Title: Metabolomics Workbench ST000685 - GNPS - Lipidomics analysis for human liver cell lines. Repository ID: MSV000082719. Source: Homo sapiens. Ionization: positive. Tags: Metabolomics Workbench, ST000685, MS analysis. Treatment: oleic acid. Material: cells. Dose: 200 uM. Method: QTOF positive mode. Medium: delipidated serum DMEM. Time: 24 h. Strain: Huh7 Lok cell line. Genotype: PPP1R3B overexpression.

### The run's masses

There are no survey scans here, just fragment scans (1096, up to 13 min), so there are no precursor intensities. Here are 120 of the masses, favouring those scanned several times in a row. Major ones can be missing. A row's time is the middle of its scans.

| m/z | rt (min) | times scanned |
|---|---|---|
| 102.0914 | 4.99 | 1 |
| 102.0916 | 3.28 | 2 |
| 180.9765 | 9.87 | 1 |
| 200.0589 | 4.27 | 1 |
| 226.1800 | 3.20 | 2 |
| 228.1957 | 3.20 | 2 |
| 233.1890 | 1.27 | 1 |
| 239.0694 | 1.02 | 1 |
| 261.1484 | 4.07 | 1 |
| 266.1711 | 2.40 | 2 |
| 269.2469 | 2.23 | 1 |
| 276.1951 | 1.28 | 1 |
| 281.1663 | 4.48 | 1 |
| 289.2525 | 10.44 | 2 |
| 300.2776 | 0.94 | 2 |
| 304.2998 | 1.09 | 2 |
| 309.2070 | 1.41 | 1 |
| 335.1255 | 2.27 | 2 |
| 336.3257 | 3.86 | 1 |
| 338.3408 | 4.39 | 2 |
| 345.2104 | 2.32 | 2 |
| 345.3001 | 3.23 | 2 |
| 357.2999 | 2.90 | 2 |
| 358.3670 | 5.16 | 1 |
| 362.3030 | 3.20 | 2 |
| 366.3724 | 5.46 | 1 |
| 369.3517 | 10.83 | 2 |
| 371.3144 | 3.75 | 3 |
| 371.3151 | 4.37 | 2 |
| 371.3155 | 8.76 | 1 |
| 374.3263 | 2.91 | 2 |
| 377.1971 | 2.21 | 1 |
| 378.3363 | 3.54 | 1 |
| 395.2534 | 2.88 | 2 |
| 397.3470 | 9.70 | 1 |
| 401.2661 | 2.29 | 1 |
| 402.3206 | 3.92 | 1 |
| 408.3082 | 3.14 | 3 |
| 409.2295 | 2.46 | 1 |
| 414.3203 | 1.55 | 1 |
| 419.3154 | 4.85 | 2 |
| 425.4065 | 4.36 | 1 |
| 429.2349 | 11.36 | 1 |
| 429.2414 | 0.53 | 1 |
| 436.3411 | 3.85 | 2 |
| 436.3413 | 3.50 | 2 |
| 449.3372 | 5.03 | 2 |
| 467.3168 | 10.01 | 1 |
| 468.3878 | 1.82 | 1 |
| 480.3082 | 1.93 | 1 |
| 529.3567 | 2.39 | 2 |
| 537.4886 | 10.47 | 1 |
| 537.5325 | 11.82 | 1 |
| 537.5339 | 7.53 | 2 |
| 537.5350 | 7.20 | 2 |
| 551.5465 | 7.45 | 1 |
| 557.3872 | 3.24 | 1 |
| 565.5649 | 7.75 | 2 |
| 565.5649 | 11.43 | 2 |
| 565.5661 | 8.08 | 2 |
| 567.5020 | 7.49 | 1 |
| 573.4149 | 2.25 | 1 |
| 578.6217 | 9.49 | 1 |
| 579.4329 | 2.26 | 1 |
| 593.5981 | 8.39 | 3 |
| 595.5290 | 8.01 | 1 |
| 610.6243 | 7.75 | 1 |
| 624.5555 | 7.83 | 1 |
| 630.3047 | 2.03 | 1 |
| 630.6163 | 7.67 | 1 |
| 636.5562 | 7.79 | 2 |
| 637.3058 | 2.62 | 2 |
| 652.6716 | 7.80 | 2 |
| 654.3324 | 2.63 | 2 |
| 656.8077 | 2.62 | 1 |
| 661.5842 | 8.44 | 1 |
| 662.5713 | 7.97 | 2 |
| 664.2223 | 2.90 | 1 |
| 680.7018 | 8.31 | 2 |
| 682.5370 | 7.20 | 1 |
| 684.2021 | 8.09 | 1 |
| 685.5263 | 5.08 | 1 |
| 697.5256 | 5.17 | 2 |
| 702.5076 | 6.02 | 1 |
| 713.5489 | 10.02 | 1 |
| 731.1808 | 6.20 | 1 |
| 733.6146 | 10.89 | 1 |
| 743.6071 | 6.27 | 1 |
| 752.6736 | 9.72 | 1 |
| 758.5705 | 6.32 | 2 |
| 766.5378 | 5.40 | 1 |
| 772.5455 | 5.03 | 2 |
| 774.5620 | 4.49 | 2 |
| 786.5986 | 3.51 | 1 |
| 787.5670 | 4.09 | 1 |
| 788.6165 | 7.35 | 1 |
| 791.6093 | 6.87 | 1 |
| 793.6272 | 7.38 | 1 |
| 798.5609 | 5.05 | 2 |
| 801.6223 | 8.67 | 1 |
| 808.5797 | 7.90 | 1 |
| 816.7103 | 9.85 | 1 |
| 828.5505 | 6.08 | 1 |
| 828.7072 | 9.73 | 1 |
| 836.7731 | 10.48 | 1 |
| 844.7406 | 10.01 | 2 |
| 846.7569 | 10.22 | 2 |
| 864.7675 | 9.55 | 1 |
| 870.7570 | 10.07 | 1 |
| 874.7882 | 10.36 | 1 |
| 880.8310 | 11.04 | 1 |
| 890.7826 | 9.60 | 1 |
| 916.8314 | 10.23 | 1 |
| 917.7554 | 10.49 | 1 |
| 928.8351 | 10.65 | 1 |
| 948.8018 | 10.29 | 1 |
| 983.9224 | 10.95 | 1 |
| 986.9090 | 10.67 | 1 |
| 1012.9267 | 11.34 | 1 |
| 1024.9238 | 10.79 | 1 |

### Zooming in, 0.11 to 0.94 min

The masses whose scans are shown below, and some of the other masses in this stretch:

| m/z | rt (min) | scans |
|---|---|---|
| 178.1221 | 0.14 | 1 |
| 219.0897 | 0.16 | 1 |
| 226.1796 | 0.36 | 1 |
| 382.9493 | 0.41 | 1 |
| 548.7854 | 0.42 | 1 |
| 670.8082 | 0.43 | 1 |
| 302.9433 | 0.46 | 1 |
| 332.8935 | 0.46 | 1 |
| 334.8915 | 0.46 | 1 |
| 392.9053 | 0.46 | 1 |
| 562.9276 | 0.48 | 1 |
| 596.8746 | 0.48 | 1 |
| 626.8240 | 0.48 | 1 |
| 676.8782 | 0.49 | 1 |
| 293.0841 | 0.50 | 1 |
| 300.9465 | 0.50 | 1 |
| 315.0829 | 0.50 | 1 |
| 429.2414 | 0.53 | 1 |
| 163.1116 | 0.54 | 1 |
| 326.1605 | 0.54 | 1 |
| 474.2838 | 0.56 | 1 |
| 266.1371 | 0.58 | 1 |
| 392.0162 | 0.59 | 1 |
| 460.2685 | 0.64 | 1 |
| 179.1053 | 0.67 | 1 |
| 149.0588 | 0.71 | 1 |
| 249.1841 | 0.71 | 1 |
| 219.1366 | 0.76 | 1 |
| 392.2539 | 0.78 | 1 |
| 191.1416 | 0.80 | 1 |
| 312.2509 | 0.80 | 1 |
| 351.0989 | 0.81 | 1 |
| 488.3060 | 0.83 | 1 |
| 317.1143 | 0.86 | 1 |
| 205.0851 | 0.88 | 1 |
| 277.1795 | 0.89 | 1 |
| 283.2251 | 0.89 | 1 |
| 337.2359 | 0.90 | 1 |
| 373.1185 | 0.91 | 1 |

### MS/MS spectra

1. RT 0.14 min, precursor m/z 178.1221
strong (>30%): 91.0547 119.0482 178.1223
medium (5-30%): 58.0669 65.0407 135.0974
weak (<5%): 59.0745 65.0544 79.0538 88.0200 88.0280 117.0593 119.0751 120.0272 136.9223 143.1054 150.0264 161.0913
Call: Tentative composition C11H16NO+. A better scan would help confirm this.
Ranked candidates for C11H16NO [M]+: 0.07 trimethyl-(2-oxo-1-phenylethyl)azanium, C[N+](C)(C)C(C=O)c1ccccc1; 0.07 (4-formylphenyl)methyl-trimethylazanium, C[N+](C)(C)Cc1ccc(C=O)cc1; 0.05 trimethyl(phenacyl)azanium, C[N+](C)(C)CC(=O)c1ccccc1; 0.81 none of these
Fragment ions: 178.1223: C11H16NO+ precursor; 119.0482: C8H7O+; 91.0547: C7H7+

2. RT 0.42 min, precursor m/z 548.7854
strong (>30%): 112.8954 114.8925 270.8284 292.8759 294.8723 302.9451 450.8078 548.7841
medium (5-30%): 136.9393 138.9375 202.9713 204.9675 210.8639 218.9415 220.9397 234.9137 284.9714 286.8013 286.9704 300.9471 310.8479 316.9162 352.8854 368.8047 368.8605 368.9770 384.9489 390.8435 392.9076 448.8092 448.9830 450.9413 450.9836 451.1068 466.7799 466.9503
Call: Reads as inorganic or metal-containing ion.

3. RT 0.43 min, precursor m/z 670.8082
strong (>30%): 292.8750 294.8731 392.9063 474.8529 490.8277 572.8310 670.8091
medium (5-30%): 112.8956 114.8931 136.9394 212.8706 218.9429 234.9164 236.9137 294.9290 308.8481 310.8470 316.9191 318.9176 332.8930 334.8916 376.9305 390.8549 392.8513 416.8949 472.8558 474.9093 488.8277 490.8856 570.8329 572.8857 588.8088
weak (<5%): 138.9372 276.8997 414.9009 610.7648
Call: Reads as inorganic or metal-containing ion.

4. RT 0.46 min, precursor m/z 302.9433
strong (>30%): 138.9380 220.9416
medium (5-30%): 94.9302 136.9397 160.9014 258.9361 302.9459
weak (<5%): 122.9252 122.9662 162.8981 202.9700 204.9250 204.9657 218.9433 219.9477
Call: Reads as inorganic or metal-containing ion.

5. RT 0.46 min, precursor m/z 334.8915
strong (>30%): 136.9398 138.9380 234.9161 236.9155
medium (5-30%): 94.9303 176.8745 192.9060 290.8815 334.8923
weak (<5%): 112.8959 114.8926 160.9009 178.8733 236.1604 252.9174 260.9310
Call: Reads as inorganic or metal-containing ion.

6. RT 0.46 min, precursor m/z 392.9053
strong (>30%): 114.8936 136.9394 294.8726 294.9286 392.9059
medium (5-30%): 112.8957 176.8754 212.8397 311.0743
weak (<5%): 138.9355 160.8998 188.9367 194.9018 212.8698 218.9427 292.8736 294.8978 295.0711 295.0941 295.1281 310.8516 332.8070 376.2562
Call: Reads as inorganic or metal-containing ion.

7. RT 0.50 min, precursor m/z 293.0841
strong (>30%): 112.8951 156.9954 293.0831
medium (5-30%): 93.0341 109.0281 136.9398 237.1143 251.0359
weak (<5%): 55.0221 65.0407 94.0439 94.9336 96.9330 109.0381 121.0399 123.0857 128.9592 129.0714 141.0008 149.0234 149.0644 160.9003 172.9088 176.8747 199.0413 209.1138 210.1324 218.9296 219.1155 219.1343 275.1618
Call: Losses from the precursor: C3H6 to 251.0359. By mass alone: 93.0341 C6H5O+.

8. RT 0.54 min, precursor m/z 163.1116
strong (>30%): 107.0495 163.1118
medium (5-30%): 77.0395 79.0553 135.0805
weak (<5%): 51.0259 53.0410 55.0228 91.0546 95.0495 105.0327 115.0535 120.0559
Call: Ion formula C11H15O+; adduct and structure open.
Fragment ions: 163.1118: C11H15O+ precursor; 135.0805: C9H11O+; 107.0495: C7H7O+; 79.0553: C6H7+; 77.0395: C6H5+

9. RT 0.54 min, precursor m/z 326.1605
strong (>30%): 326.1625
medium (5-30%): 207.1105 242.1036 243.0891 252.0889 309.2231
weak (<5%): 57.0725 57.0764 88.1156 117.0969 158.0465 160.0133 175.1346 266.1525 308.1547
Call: Tentative composition C17H20N5O2+. A better scan would help confirm this.
Fragment ions: 326.1625: C17H20N5O2+ precursor; 266.1525: C16H18N4+•; 242.1036: C12H12N5O+; 207.1105: C9H13N5O+•; 175.1346: C12H17N+•; 158.0465: C7H4N5+

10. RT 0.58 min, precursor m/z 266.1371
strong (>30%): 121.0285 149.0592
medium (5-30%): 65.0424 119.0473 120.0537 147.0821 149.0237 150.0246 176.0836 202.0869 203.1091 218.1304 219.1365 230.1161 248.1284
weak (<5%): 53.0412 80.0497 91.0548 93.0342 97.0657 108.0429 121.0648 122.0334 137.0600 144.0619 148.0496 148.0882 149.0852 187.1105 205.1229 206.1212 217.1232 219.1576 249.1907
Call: Candidate ion formulas, none certain: C14H20NO4+, score 0.86. Top candidate: [M+H]+ of C14H19NO4. Assuming C14H20NO4+: peaks explained: 248.1284 C14H18NO3+, 230.1161 C14H16NO2+, 205.1229 C13H17O2+, 202.0869 C12H12NO2+, 149.0592 C9H9O2+, 149.0237 C8H5O3+, 121.0648 C8H9O+, 121.0285 C7H5O2+, 93.0342 C6H5O+. Losses from the precursor: 2 H2O to 230.1161.

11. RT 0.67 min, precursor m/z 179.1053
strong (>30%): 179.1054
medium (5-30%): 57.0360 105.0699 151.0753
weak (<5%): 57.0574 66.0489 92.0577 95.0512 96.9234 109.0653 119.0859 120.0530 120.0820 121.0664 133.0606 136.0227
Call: By mass alone: 119.0859 C9H11+, 109.0653 C7H9O+, 105.0699 C8H9+.

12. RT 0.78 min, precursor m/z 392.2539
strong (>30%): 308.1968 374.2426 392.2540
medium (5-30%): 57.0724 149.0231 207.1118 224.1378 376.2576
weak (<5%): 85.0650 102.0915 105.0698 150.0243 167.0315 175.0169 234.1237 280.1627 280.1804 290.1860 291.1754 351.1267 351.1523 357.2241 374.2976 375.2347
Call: C21H34N3O4+; most likely C21H33N3O4 as [M+H]+. No structure assigned. Likely class: Benzene and substituted derivatives.
Ranked candidates for C21H33N3O4 [M+H]+: 0.04 CC(C)(C)C(=O)Nc1cc(NC(=O)C(C)(C)C)c(O)c(NC(=O)C(C)(C)C)c1 (in silico); 0.04 CC(C)CC(=O)Nc1cc(NC(=O)CC(C)C)c(O)c(NC(=O)CC(C)C)c1 (in silico); 0.03 CCCCC(=O)Nc1cc(NC(=O)CCCC)c(O)c(NC(=O)CCCC)c1 (in silico); 0.89 none of these
Fragment ions: 392.2540: C21H34N3O4+ precursor; 374.2426: C21H32N3O3+; 308.1968: C16H26N3O3+; 234.1237: C12H16N3O2+; 224.1378: C11H18N3O2+; 207.1118: C11H15N2O2+; 149.0231: C8H5O3+

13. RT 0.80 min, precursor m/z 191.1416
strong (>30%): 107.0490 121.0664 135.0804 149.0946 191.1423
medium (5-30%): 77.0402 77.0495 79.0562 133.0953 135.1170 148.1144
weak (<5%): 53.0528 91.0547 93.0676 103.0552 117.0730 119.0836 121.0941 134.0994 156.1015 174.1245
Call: C13H19O+; most likely C13H18O as [M+H]+. No structure assigned. A better scan would help confirm this.
Fragment ions: 191.1423: C13H19O+ precursor; 135.1170: C10H15+; 135.0804: C9H11O+; 107.0490: C7H7O+

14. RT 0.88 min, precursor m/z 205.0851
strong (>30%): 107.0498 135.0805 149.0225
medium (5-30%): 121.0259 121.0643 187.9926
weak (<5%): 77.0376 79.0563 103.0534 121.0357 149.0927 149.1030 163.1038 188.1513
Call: Ion formula C12H13O3+; adduct and structure open.
Ranked candidates for C12H14O4 [M+H-H2O]+: 0.07 Monobutyl phthalate, CCCCOC(=O)c1ccccc1C(=O)O; 0.05 Diethyl phthalate, CCOC(=O)c1ccccc1C(=O)OCC; 0.88 none of these
Fragment ions: 149.0225: C8H5O3+; 135.0805: C9H11O+; 121.0643: C8H9O+; 107.0498: C7H7O+

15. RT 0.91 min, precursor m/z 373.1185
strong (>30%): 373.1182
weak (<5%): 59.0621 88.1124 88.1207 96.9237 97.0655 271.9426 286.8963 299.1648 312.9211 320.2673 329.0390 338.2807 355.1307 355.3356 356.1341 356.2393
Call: By mass alone: 97.0655 C6H9O+, 88.1124 C5H14N+.

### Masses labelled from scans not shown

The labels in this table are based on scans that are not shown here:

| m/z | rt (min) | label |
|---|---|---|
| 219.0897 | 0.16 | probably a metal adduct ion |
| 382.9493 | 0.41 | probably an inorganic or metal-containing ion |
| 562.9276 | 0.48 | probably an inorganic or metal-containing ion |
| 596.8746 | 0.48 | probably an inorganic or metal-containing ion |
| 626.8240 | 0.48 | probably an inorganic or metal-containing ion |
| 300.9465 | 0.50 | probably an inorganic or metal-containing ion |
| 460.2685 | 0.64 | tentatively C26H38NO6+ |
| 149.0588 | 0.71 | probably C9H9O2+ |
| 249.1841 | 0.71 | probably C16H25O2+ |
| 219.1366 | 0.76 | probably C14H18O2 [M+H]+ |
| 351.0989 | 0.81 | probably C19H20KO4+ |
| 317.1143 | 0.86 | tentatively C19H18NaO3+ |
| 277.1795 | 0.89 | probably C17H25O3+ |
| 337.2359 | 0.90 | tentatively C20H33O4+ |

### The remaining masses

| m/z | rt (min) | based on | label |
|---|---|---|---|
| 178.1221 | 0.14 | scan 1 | tentatively C11H16NO+ |
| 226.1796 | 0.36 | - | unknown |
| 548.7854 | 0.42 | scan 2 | probably an inorganic or metal-containing ion |
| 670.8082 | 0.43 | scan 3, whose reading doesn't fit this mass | unknown |
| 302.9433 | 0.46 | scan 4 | probably an inorganic or metal-containing ion |
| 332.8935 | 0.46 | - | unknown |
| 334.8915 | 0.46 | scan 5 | probably an inorganic or metal-containing ion |
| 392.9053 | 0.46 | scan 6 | probably an inorganic or metal-containing ion |
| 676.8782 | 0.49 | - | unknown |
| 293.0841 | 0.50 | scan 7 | unknown |
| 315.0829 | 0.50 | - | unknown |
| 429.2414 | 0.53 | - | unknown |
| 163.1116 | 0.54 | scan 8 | C11H15O+ |
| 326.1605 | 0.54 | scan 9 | tentatively C17H20N5O2+ |
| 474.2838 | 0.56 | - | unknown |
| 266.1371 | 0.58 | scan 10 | unknown |
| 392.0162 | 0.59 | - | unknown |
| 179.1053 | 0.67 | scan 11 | unknown |
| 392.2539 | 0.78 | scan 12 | probably C21H33N3O4 [M+H]+ |
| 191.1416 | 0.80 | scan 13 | probably C13H18O [M+H]+ |
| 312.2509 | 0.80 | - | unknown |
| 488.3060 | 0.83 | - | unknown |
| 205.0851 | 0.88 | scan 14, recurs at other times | C12H13O3+ (perhaps background, or a peak's tail) |
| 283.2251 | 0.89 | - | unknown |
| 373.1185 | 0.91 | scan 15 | unknown |